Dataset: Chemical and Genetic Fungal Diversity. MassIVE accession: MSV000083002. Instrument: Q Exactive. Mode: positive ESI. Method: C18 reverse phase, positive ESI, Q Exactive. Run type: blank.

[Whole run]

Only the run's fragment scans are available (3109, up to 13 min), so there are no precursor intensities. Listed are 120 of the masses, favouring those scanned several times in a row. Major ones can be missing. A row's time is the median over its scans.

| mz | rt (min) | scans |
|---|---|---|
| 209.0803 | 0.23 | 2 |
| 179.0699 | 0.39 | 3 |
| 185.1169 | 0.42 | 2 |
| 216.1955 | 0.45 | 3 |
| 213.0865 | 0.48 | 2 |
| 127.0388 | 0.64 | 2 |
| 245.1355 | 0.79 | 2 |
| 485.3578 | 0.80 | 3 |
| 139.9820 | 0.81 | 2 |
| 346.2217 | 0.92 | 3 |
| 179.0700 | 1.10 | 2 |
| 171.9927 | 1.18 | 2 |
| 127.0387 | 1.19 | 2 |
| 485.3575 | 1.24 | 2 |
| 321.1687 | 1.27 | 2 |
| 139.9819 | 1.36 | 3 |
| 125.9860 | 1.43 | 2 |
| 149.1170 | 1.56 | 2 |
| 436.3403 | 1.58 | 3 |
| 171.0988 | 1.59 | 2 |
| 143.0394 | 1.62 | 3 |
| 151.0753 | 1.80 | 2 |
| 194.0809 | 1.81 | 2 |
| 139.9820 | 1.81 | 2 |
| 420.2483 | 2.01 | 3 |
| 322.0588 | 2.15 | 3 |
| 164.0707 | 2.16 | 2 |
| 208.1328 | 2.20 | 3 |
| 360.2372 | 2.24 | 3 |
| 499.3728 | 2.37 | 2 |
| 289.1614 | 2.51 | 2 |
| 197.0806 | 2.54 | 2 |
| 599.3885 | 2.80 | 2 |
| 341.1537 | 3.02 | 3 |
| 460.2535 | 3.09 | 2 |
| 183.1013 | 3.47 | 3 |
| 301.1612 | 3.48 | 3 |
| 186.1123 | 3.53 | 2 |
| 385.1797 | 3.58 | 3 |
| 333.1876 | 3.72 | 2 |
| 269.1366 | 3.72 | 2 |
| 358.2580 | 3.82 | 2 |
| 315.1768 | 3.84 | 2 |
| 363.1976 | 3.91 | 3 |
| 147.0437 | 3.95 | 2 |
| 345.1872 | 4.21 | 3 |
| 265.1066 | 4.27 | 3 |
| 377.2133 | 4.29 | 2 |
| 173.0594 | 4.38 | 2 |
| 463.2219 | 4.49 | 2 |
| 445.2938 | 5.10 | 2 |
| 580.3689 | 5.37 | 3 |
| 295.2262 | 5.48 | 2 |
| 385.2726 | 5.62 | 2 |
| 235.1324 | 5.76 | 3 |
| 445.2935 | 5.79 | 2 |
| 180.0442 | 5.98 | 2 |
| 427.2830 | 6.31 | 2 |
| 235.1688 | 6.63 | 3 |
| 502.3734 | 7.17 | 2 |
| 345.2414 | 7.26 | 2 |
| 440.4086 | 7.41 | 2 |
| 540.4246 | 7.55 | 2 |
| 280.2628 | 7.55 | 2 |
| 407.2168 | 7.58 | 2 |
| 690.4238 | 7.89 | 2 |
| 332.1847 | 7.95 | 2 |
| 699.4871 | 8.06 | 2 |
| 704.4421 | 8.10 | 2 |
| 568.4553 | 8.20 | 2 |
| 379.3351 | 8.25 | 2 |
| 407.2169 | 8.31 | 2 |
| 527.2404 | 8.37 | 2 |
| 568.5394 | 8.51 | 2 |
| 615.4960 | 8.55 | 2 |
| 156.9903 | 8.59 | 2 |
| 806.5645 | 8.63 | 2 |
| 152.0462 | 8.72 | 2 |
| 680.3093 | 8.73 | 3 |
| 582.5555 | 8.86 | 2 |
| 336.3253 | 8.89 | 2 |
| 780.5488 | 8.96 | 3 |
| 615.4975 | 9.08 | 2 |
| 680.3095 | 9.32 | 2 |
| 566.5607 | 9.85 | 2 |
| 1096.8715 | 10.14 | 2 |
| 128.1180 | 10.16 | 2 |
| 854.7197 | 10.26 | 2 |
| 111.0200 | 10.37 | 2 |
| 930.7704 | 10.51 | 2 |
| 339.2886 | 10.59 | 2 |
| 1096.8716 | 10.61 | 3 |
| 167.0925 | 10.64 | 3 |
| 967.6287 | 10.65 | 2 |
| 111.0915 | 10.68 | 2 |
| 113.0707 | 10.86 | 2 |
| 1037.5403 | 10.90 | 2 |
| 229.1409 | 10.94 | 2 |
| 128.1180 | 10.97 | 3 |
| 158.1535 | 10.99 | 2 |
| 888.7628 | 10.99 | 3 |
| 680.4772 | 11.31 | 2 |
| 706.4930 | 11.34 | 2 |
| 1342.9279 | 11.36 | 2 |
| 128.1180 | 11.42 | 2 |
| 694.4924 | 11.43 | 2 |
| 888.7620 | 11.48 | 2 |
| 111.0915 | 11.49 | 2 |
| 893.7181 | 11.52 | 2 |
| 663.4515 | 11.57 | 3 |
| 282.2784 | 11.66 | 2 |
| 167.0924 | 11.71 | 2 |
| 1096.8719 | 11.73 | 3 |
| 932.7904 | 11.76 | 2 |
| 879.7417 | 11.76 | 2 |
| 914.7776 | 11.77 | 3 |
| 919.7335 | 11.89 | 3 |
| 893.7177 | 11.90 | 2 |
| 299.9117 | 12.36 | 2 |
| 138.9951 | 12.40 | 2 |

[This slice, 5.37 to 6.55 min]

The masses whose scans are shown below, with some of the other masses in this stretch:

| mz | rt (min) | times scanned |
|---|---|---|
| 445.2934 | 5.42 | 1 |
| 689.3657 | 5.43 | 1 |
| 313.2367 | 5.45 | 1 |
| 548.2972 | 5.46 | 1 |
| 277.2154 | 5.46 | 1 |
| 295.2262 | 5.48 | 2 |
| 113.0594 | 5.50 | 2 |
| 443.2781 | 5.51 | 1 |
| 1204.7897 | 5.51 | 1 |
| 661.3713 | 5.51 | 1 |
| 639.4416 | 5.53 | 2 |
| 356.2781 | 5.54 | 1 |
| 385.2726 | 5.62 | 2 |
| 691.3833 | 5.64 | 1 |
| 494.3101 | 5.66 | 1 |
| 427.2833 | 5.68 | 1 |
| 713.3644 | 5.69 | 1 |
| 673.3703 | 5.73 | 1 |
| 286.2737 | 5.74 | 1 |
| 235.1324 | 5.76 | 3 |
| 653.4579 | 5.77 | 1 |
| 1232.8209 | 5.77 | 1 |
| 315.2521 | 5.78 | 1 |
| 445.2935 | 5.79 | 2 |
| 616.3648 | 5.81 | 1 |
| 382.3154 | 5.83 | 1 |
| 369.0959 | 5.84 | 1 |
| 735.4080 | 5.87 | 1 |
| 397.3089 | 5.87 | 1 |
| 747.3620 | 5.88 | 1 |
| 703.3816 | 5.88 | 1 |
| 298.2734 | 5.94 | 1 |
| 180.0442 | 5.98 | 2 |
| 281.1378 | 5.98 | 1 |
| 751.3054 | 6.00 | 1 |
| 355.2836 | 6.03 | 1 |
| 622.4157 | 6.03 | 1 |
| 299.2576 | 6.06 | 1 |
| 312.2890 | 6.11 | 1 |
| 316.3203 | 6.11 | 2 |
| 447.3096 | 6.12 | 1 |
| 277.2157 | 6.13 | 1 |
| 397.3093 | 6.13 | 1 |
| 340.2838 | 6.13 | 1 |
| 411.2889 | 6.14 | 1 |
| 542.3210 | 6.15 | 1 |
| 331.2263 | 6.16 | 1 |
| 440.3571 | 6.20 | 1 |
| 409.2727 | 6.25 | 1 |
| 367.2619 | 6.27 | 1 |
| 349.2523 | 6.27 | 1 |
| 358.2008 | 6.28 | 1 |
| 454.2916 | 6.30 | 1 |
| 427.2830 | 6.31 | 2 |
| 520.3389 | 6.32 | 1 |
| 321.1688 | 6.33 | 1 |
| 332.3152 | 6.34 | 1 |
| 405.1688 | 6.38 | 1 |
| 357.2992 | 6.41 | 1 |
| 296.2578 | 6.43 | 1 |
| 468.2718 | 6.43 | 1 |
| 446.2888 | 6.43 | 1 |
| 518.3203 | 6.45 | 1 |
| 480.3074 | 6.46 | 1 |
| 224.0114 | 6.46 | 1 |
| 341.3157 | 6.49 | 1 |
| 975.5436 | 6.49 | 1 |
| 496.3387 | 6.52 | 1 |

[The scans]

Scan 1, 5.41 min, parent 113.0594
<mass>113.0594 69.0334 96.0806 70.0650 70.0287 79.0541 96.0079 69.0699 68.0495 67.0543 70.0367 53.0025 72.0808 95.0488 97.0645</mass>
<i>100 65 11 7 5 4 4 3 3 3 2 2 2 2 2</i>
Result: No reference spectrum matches. No formula scored well. Fragments with one fitting formula: 79.0541 C6H7+, 70.0287 C3H4NO+, 69.0699 C5H9+, 69.0334 C4H5O+.

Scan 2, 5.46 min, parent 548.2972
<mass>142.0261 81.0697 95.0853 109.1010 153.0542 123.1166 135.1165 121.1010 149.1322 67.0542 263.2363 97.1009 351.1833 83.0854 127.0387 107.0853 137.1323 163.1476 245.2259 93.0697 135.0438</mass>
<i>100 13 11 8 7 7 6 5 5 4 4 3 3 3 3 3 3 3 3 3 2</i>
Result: [M+H]+ of C26H46NO9P; best candidate, uncertain: AKML D, CC1CCCC=CCCCCCCCCC(O)C(O)C2OC2C(OP(=O)(O)OCCN)CC=CC(=O)O1.
Annotated peaks: 263.2363 C18H31O+; 153.0542 C8H9O3+; 149.1322 C11H17+; 142.0261 C2H9NO4P+; 135.1165 C10H15+; 123.1166 C9H15+; 121.1010 C9H13+; 109.1010 C8H13+; 95.0853 C7H11+; 81.0697 C6H9+; 67.0542 C5H7+
Chance of each structure for C26H46NO9P [M+H]+: AKML D, CC1CCCC=CCCCCCCCCC(O)C(O)C2OC2C(OP(=O)(O)OCCN)CC=CC(=O)O1, p=0.67; none of these, p=0.33

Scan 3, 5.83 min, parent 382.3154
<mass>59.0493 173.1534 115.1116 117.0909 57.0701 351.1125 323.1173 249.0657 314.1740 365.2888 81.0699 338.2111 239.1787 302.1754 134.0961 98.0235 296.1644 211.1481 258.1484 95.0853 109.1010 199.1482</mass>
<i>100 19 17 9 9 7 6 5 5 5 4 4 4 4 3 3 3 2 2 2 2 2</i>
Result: Ion C19H44NO6+, likely [M+NH4]+ of C19H40O6; structure open. Likely class: Organooxygen compounds.
Annotated peaks: 365.2888 C19H41O6+; 173.1534 C10H21O2+; 117.0909 C6H13O2+; 115.1116 C7H15O+; 81.0699 C6H9+; 59.0493 C3H7O+; 57.0701 C4H9+
Chance of each structure for C19H40O6 [M+NH4]+: 5,8,11,14-tetramethyl-4,7,10,13,16-pentaoxaicosan-2-ol, CCCCOCC(C)OCC(C)OCC(C)OCC(C)OCC(C)O, p=0.21; CCCCOC(C)COC(C)COC(C)COC(C)COC(C)CO, p=0.10; CC(C)COC(C)COC(C)COC(C)COC(C)COC(C)CO, p=0.06; none of these, p=0.63

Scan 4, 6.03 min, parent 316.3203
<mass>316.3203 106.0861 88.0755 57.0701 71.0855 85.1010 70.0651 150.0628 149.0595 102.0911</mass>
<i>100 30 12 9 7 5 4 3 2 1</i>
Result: Ion formula C19H42NO2+; adduct and structure open.
Annotated peaks: 316.3203 precursor; 85.1010 C6H13+; 71.0855 C5H11+; 57.0701 C4H9+

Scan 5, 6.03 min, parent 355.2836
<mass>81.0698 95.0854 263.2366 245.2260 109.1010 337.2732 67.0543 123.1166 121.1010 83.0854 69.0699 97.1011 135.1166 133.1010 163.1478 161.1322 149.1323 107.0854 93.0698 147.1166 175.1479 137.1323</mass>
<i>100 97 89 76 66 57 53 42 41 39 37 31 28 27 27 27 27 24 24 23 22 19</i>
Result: Ion formula C21H39O4+; adduct and structure open.
Annotated peaks: 337.2732 C21H37O3+; 263.2366 C18H31O+; 245.2260 C18H29+; 175.1479 C13H19+; 163.1478 C12H19+; 161.1322 C12H17+; 149.1323 C11H17+; 147.1166 C11H15+; 137.1323 C10H17+; 135.1166 C10H15+; 133.1010 C10H13+; 123.1166 C9H15+; 121.1010 C9H13+; 109.1010 C8H13+; 107.0854 C8H11+; 97.1011 C7H13+; 95.0854 C7H11+; 93.0698 C7H9+; 83.0854 C6H11+; 81.0698 C6H9+; 69.0699 C5H9+; 67.0543 C5H7+

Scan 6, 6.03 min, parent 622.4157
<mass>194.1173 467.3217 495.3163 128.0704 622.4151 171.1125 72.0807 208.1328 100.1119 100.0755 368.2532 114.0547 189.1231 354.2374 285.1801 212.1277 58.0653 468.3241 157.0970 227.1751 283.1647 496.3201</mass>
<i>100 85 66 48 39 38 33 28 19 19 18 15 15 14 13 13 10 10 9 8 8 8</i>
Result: Ion C32H56N5O7+, likely [M+H]+ of C32H55N5O7; structure open. Likely class: Peptidomimetics.
Annotated peaks: 622.4151 precursor; 495.3163 C25H43N4O6+; 467.3217 C24H43N4O5+; 368.2532 C19H34N3O4+; 354.2374 C18H32N3O4+; 285.1801 C14H25N2O4+; 283.1647 C14H23N2O4+; 227.1751 C12H23N2O2+; 212.1277 C11H18NO3+; 208.1328 C12H18NO2+; 194.1173 C11H16NO2+; 189.1231 C8H17N2O3+; 171.1125 C8H15N2O2+; 157.0970 C7H13N2O2+; 128.0704 C6H10NO2+; 114.0547 C5H8NO2+; 100.1119 C6H14N+; 100.0755 C5H10NO+; 72.0807 C4H10N+; 58.0653 C3H8N+

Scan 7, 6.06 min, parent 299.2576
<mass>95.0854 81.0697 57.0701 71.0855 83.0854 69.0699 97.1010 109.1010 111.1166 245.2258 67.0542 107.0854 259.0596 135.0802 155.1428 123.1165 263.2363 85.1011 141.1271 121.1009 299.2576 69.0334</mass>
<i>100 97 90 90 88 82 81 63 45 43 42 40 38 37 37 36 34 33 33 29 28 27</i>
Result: Ion formula C18H35O3+; adduct and structure open. Likely class: Fatty Acyls.
Annotated peaks: 299.2576 precursor; 263.2363 C18H31O+; 245.2258 C18H29+; 155.1428 C10H19O+; 141.1271 C9H17O+; 135.0802 C9H11O+; 123.1165 C9H15+; 121.1009 C9H13+; 111.1166 C8H15+; 109.1010 C8H13+; 107.0854 C8H11+; 97.1010 C7H13+; 95.0854 C7H11+; 85.1011 C6H13+; 83.0854 C6H11+; 81.0697 C6H9+; 71.0855 C5H11+; 69.0699 C5H9+; 69.0334 C4H5O+; 67.0542 C5H7+; 57.0701 C4H9+

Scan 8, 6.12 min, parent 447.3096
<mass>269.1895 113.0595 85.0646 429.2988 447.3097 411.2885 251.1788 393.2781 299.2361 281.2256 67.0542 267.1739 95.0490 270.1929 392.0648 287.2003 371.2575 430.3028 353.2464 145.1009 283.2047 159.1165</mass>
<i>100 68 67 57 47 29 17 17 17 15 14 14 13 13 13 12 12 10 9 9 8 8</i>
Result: Ion formula C27H43O5+; adduct and structure open. Likely class: Steroids and steroid derivatives.
Annotated peaks: 447.3097 precursor; 429.2988 C27H41O4+; 411.2885 C27H39O3+; 393.2781 C27H37O2+; 371.2575 C24H35O3+; 353.2464 C24H33O2+; 299.2361 C21H31O+; 287.2003 C19H27O2+; 283.2047 C20H27O+; 281.2256 C21H29+; 269.1895 C19H25O+; 159.1165 C12H15+; 145.1009 C11H13+; 113.0595 C6H9O2+; 95.0490 C6H7O+; 85.0646 C5H9O+; 67.0542 C5H7+

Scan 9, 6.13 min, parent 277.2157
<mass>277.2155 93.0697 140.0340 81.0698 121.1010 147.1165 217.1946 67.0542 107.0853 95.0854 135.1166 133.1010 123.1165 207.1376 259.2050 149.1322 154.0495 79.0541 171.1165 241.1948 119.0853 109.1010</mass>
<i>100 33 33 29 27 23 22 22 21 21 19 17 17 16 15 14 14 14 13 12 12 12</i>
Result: Ion formula C18H29O2+; adduct and structure open.
Annotated peaks: 277.2155 precursor; 259.2050 C18H27O+; 241.1948 C18H25+; 217.1946 C16H25+; 207.1376 C13H19O2+; 149.1322 C11H17+; 147.1165 C11H15+; 135.1166 C10H15+; 133.1010 C10H13+; 123.1165 C9H15+; 121.1010 C9H13+; 119.0853 C9H11+; 109.1010 C8H13+; 107.0853 C8H11+; 95.0854 C7H11+; 93.0697 C7H9+; 81.0698 C6H9+; 79.0541 C6H7+; 67.0542 C5H7+

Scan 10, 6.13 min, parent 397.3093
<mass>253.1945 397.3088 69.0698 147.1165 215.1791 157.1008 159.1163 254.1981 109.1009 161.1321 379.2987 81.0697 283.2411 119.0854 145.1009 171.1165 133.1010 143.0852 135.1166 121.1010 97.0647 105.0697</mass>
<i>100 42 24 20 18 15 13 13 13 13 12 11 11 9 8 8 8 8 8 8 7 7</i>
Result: Ion formula C27H41O2+; adduct and structure open.
Annotated peaks: 397.3088 precursor; 379.2987 C27H39O+; 283.2411 C21H31+; 253.1945 C19H25+; 215.1791 C16H23+; 171.1165 C13H15+; 161.1321 C12H17+; 159.1163 C12H15+; 157.1008 C12H13+; 147.1165 C11H15+; 145.1009 C11H13+; 143.0852 C11H11+; 135.1166 C10H15+; 133.1010 C10H13+; 121.1010 C9H13+; 119.0854 C9H11+; 109.1009 C8H13+; 105.0697 C8H9+; 97.0647 C6H9O+; 81.0697 C6H9+; 69.0698 C5H9+

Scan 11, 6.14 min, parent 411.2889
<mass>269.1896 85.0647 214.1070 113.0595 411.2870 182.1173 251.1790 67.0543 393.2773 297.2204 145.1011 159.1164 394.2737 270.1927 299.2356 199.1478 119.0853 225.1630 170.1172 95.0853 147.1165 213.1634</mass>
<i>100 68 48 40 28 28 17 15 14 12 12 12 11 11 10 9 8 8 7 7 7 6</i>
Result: Ion formula C27H39O3+; adduct and structure open. Likely class: Steroids and steroid derivatives.
Annotated peaks: 411.2870 precursor; 393.2773 C27H37O2+; 299.2356 C21H31O+; 297.2204 C21H29O+; 269.1896 C19H25O+; 251.1790 C19H23+; 225.1630 C17H21+; 213.1634 C16H21+; 199.1478 C15H19+; 159.1164 C12H15+; 147.1165 C11H15+; 145.1011 C11H13+; 119.0853 C9H11+; 113.0595 C6H9O2+; 95.0853 C7H11+; 85.0647 C5H9O+; 67.0543 C5H7+

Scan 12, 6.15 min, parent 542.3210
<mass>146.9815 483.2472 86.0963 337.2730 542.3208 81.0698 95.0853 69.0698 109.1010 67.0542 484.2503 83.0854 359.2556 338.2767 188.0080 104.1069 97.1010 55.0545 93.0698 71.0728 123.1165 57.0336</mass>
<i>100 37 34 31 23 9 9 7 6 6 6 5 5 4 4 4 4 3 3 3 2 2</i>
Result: Ion C26H50NNaO7P+, likely [M+Na]+ of C26H50NO7P; structure open. Likely class: Glycerophospholipids.
Annotated peaks: 542.3208 precursor; 483.2472 C23H41NaO7P+; 359.2556 C21H36NaO3+; 337.2730 C21H37O3+; 146.9815 C2H5NaO4P+; 109.1010 C8H13+; 95.0853 C7H11+; 86.0963 C5H12N+; 83.0854 C6H11+; 81.0698 C6H9+; 69.0698 C5H9+; 67.0542 C5H7+

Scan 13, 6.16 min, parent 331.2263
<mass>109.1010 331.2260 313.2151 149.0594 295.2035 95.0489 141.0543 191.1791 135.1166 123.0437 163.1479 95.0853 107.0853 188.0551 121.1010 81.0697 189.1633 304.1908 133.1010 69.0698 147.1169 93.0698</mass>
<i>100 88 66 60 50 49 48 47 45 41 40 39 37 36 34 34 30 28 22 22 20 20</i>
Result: Ion formula C21H31O3+; adduct and structure open. Likely class: Prenol lipids.
Annotated peaks: 331.2260 precursor; 313.2151 C21H29O2+; 191.1791 C14H23+; 189.1633 C14H21+; 163.1479 C12H19+; 149.0594 C9H9O2+; 147.1169 C11H15+; 141.0543 C7H9O3+; 135.1166 C10H15+; 133.1010 C10H13+; 123.0437 C7H7O2+; 121.1010 C9H13+; 109.1010 C8H13+; 107.0853 C8H11+; 95.0853 C7H11+; 95.0489 C6H7O+; 93.0698 C7H9+; 81.0697 C6H9+; 69.0698 C5H9+

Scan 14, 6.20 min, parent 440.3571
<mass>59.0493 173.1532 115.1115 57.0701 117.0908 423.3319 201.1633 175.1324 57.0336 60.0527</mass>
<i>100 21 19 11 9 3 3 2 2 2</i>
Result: Ion C22H50NO7+, likely [M+NH4]+ of C22H46O7; structure open.
Annotated peaks: 173.1532 C10H21O2+; 117.0908 C6H13O2+; 115.1115 C7H15O+; 59.0493 C3H7O+; 57.0701 C4H9+
Chance of each structure for C22H46O7 [M+NH4]+: CCCCOCC(C)OCC(C)OCC(C)OCC(C)OCC(C)OCC(C)O, p=0.29; CCCCOC(C)COC(C)COC(C)COC(C)COC(C)COC(C)CO, p=0.18; CC(C)COC(C)COC(C)COC(C)COC(C)COC(C)COC(C)CO, p=0.04; none of these, p=0.49

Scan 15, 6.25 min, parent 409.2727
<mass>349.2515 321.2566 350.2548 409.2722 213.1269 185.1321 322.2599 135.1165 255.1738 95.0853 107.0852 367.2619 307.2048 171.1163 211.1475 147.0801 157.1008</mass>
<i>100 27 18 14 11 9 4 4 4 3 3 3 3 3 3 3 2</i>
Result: Ion formula C27H37O3+; adduct and structure open.
Annotated peaks: 409.2722 precursor; 349.2515 C25H33O+; 321.2566 C24H33+; 213.1269 C15H17O+; 185.1321 C14H17+

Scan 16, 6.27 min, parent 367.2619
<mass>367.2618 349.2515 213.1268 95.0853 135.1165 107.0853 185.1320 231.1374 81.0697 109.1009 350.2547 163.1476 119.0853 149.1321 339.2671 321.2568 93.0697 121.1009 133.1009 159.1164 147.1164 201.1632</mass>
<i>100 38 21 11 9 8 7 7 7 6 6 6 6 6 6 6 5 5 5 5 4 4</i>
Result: Ion formula C25H35O2+; adduct and structure open.
Annotated peaks: 367.2618 precursor; 349.2515 C25H33O+; 339.2671 C24H35O+; 321.2568 C24H33+; 231.1374 C15H19O2+; 213.1268 C15H17O+; 201.1632 C15H21+; 185.1320 C14H17+; 163.1476 C12H19+; 159.1164 C12H15+; 149.1321 C11H17+; 147.1164 C11H15+; 135.1165 C10H15+; 133.1009 C10H13+; 121.1009 C9H13+; 119.0853 C9H11+; 109.1009 C8H13+; 107.0853 C8H11+; 95.0853 C7H11+; 93.0697 C7H9+; 81.0697 C6H9+

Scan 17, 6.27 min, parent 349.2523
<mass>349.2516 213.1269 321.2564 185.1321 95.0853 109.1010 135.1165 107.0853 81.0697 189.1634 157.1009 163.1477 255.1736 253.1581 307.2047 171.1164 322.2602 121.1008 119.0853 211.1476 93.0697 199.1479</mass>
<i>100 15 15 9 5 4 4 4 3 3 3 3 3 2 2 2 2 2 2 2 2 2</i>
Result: Ion formula C25H33O+; adduct and structure open.
Annotated peaks: 349.2516 precursor; 321.2564 C24H33+; 307.2047 C22H27O+; 255.1736 C18H23O+; 253.1581 C18H21O+; 213.1269 C15H17O+; 211.1476 C16H19+; 199.1479 C15H19+; 189.1634 C14H21+; 185.1321 C14H17+; 171.1164 C13H15+; 163.1477 C12H19+; 157.1009 C12H13+; 135.1165 C10H15+; 121.1008 C9H13+; 119.0853 C9H11+; 109.1010 C8H13+; 107.0853 C8H11+; 95.0853 C7H11+; 93.0697 C7H9+; 81.0697 C6H9+

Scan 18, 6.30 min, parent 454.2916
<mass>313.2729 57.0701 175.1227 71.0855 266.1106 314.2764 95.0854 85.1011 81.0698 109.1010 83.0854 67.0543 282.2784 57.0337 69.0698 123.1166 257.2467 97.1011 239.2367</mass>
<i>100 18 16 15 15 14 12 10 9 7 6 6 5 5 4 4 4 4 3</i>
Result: Level 3: LPE 16:0 | C21H44NO7P | [M+H]+. The spectrum gives chain length, not branching or attachment site.
Annotated peaks: 313.2729 C19H37O3+; 282.2784 C18H36NO+; 109.1010 C8H13+; 95.0854 C7H11+; 85.1011 C6H13+; 83.0854 C6H11+; 81.0698 C6H9+; 71.0855 C5H11+; 69.0698 C5H9+; 67.0543 C5H7+; 57.0701 C4H9+; 57.0337 C3H5O+

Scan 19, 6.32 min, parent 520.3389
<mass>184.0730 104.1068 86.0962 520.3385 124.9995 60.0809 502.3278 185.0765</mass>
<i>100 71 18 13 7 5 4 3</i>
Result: Fragments are those of a lysophosphatidylcholine. Mass fits LPC 18:2, C26H50NO7P, as [M+H]+.
Annotated peaks: 520.3385 precursor; 502.3278 C26H49NO6P+; 184.0730 C5H15NO4P+; 124.9995 C2H6O4P+; 104.1068 C5H14NO+; 86.0962 C5H12N+; 60.0809 C3H10N+

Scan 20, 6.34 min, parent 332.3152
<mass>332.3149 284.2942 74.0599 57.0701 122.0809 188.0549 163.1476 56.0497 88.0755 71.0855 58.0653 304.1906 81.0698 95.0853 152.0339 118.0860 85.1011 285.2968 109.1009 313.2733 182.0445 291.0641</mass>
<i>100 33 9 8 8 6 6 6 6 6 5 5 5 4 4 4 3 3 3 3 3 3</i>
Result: Best ion formula, uncertain: C19H42NO3+.
Annotated peaks: 332.3149 precursor; 284.2942 C18H38NO+; 163.1476 C12H19+; 122.0809 C4H12NO3+; 118.0860 C5H12NO2+; 109.1009 C8H13+; 95.0853 C7H11+; 88.0755 C4H10NO+; 85.1011 C6H13+; 81.0698 C6H9+; 74.0599 C3H8NO+; 71.0855 C5H11+; 58.0653 C3H8N+; 57.0701 C4H9+; 56.0497 C3H6N+

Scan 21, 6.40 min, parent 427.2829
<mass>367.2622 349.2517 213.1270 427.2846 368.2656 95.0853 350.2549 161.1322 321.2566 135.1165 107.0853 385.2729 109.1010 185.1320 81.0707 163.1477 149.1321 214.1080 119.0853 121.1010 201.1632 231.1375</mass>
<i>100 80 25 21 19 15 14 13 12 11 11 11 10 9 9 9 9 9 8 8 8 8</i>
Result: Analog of 1-Naphthalenepentanoic acid, decahydro-5-(methoxycarbonyl)-beta,5,8a-trimethyl-2-methylene- (C=C1CCC2C(C)(C(=O)OC)CCCC2(C)C1CCC(C)CC(=O)O); mass difference +76.0313, +C6H4. 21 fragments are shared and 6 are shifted. Ion C27H39O4+, neutral C27H38O4. Treat the relationship as a lead only.
Annotated peaks: 427.2846 precursor; 367.2622 C25H35O2+; 349.2517 C25H33O+; 321.2566 C24H33+; 185.1320 C14H17+; 163.1477 C12H19+; 161.1322 C12H17+; 149.1321 C11H17+; 135.1165 C10H15+; 121.1010 C9H13+; 119.0853 C9H11+; 109.1010 C8H13+; 107.0853 C8H11+; 95.0853 C7H11+; 81.0707 C6H9+

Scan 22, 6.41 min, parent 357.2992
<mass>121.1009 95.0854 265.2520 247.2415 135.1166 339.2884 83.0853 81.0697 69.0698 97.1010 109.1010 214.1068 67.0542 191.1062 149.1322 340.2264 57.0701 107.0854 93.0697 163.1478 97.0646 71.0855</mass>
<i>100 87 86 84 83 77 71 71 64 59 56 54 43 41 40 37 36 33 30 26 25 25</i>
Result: Ion formula C21H41O4+; adduct and structure open. Likely class: Glycerolipids.
Annotated peaks: 339.2884 C21H39O3+; 265.2520 C18H33O+; 247.2415 C18H31+; 163.1478 C12H19+; 149.1322 C11H17+; 135.1166 C10H15+; 121.1009 C9H13+; 109.1010 C8H13+; 107.0854 C8H11+; 97.1010 C7H13+; 97.0646 C6H9O+; 95.0854 C7H11+; 93.0697 C7H9+; 83.0853 C6H11+; 81.0697 C6H9+; 71.0855 C5H11+; 69.0698 C5H9+; 67.0542 C5H7+; 57.0701 C4H9+

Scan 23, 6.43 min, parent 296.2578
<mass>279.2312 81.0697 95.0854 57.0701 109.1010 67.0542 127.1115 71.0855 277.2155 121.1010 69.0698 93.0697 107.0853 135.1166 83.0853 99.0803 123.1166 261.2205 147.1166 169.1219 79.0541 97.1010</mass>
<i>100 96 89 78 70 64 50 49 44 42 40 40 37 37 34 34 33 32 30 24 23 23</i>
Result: Ion formula C18H34NO2+; adduct and structure open.
Annotated peaks: 279.2312 C18H31O2+; 261.2205 C18H29O+; 169.1219 C10H17O2+; 147.1166 C11H15+; 135.1166 C10H15+; 127.1115 C8H15O+; 123.1166 C9H15+; 121.1010 C9H13+; 109.1010 C8H13+; 107.0853 C8H11+; 99.0803 C6H11O+; 97.1010 C7H13+; 95.0854 C7H11+; 93.0697 C7H9+; 83.0853 C6H11+; 81.0697 C6H9+; 79.0541 C6H7+; 71.0855 C5H11+; 69.0698 C5H9+; 67.0542 C5H7+; 57.0701 C4H9+

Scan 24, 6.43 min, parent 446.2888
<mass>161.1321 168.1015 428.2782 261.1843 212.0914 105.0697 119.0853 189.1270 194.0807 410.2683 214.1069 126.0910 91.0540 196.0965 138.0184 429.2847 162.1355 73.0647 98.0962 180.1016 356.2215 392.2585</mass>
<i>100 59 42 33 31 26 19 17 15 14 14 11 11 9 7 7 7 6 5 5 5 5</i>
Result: Ion formula C26H40NO5+; adduct and structure open.
Annotated peaks: 428.2782 C26H38NO4+; 410.2683 C26H36NO3+; 392.2585 C26H34NO2+; 356.2215 C22H30NO3+; 261.1843 C17H25O2+; 214.1069 C10H16NO4+; 212.0914 C10H14NO4+; 196.0965 C10H14NO3+; 194.0807 C10H12NO3+; 189.1270 C13H17O+; 180.1016 C10H14NO2+; 168.1015 C9H14NO2+; 161.1321 C12H17+; 138.0184 C6H4NO3+; 126.0910 C7H12NO+; 119.0853 C9H11+; 105.0697 C8H9+; 98.0962 C6H12N+; 91.0540 C7H7+; 73.0647 C4H9O+

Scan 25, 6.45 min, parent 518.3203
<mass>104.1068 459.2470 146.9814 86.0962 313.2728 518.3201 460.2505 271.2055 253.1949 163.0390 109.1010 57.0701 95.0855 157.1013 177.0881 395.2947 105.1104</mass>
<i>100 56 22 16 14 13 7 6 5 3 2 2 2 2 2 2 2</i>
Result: [M+Na]+ of LPC 16:0, C24H50NO7P; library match, given at the level the spectrum supports.
Annotated peaks: 518.3201 precursor; 459.2470 C21H41NaO7P+; 313.2728 C19H37O3+; 146.9814 C2H5NaO4P+; 104.1068 C5H14NO+; 95.0855 C7H11+; 86.0962 C5H12N+; 57.0701 C4H9+

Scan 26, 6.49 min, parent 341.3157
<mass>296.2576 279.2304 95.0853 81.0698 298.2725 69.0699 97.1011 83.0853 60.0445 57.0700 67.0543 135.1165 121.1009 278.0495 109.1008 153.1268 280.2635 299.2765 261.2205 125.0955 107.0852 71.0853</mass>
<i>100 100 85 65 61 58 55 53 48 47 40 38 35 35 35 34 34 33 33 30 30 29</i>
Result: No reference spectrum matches. Ranked ion formulas (unconfirmed): C20H41N2O2+, score 0.51. If right, neutral C20H40N2O2, [M+H]+. If C20H41N2O2+: fragment formulas: 298.2725 C18H36NO2+, 296.2576 C18H34NO2+, 280.2635 C18H34NO+, 153.1268 C10H17O+, 135.1165 C10H15+, 125.0955 C8H13O+, 121.1009 C9H13+, 109.1008 C8H13+, 107.0852 C8H11+, 97.1011 C7H13+, 95.0853 C7H11+, 83.0853 C6H11+, 81.0698 C6H9+, 71.0853 C5H11+, 69.0699 C5H9+, 67.0543 C5H7+, 60.0445 C2H6NO+, 57.0700 C4H9+. Neutral losses: C2H7N to 296.2576.

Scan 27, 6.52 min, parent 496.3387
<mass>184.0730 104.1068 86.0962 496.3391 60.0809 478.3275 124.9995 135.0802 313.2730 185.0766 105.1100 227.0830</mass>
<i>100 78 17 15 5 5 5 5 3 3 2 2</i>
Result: Appears at about the same time as scan 25, and together they fit one molecule, C24H50NO7P, as [M+Na]+ there and [M+H]+ here. [M+H]+ of LPC 16:0, C24H50NO7P (rule-based lipid annotation).
Annotated peaks: 496.3391 precursor; 478.3275 C24H49NO6P+; 184.0730 C5H15NO4P+; 135.0802 C9H11O+; 124.9995 C2H6O4P+; 104.1068 C5H14NO+; 86.0962 C5H12N+; 60.0809 C3H10N+

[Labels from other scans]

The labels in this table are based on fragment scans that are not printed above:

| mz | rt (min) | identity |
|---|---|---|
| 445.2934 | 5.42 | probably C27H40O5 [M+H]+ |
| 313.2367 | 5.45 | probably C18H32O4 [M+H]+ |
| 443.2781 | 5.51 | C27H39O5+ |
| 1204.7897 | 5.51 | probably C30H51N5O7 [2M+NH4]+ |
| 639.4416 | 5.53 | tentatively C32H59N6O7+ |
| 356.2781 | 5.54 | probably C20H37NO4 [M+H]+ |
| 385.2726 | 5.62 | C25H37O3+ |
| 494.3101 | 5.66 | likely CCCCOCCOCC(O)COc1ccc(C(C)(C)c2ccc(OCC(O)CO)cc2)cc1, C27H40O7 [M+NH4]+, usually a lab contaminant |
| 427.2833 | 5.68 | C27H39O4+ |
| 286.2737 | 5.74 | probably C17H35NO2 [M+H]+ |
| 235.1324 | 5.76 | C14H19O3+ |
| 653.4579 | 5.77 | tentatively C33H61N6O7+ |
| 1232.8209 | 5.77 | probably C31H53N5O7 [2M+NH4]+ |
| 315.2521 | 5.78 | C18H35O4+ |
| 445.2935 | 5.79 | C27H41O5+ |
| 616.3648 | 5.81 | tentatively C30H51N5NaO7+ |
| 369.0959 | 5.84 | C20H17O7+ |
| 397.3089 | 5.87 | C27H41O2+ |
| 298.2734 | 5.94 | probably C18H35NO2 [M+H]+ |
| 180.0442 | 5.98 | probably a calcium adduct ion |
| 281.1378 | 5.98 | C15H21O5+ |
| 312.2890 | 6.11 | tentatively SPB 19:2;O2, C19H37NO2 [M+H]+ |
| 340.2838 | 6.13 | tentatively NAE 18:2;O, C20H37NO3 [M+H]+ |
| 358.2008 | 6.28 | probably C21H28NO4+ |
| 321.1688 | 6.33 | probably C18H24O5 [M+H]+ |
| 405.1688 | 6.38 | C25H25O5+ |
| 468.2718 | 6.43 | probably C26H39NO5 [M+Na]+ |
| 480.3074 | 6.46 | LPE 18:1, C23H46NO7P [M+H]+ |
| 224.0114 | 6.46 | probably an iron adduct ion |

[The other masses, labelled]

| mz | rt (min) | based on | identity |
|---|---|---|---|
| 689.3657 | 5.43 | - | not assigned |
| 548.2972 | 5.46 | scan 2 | tentatively AKML D, C26H46NO9P [M+H]+ |
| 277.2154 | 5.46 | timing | probably [M+H-2H2O]+ of the molecule that gives 313.2367 (C18H32O4) |
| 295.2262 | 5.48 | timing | probably [M+H-H2O]+ of the molecule that gives 313.2367 (C18H32O4) |
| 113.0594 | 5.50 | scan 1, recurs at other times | not assigned (perhaps background, or a peak's tail) |
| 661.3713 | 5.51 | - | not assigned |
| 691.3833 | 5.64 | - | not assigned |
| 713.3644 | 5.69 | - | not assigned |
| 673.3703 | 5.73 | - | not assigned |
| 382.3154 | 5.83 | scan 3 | probably C19H40O6 [M+NH4]+ |
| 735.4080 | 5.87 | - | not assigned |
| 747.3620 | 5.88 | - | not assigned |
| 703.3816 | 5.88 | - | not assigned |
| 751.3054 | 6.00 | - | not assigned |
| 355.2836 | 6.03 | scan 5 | C21H39O4+ |
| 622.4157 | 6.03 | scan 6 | probably C32H55N5O7 [M+H]+ |
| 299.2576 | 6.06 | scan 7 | C18H35O3+ |
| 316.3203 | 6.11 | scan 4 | C19H42NO2+ |
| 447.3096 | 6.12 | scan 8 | C27H43O5+ |
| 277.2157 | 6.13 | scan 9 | C18H29O2+ |
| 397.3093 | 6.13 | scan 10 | C27H41O2+ |
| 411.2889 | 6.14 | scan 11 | C27H39O3+ |
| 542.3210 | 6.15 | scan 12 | probably C26H50NO7P [M+Na]+ |
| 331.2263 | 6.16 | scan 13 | C21H31O3+ |
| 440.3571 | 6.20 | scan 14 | probably C22H46O7 [M+NH4]+ |
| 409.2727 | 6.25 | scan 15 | C27H37O3+ |
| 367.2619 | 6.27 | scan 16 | C25H35O2+ |
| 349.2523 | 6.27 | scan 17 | C25H33O+ |
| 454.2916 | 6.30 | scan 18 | LPE 16:0, C21H44NO7P [M+H]+ |
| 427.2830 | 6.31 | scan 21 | C27H39O4+ |
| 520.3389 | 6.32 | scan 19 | LPC 18:2, C26H50NO7P [M+H]+ |
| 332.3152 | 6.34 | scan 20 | tentatively C19H42NO3+ |
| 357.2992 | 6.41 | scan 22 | C21H41O4+ |
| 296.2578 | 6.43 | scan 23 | C18H34NO2+ |
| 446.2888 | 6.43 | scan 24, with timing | probably [M+H]+ of the molecule that gives 468.2718 (C26H39NO5) |
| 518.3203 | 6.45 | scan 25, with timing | probably [M+Na]+ of the molecule that gives 496.3387 (LPC 16:0) |
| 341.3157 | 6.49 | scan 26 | not assigned |
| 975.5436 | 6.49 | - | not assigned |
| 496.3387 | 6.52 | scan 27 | LPC 16:0, C24H50NO7P [M+H]+ |

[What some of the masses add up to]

- At 5.45 min, 3 masses probably come from one molecule, C18H32O4: 313.2367 [M+H]+, 295.2262 [M+H-H2O]+ and 277.2154 [M+H-2H2O]+.
- At 6.43 min, 2 masses probably come from one molecule, C26H39NO5: 468.2718 [M+Na]+ and 446.2888 [M+H]+.
- At 6.52 min, 2 masses probably come from one molecule, LPC 16:0 (C24H50NO7P): 496.3387 [M+H]+ and 518.3203 [M+Na]+.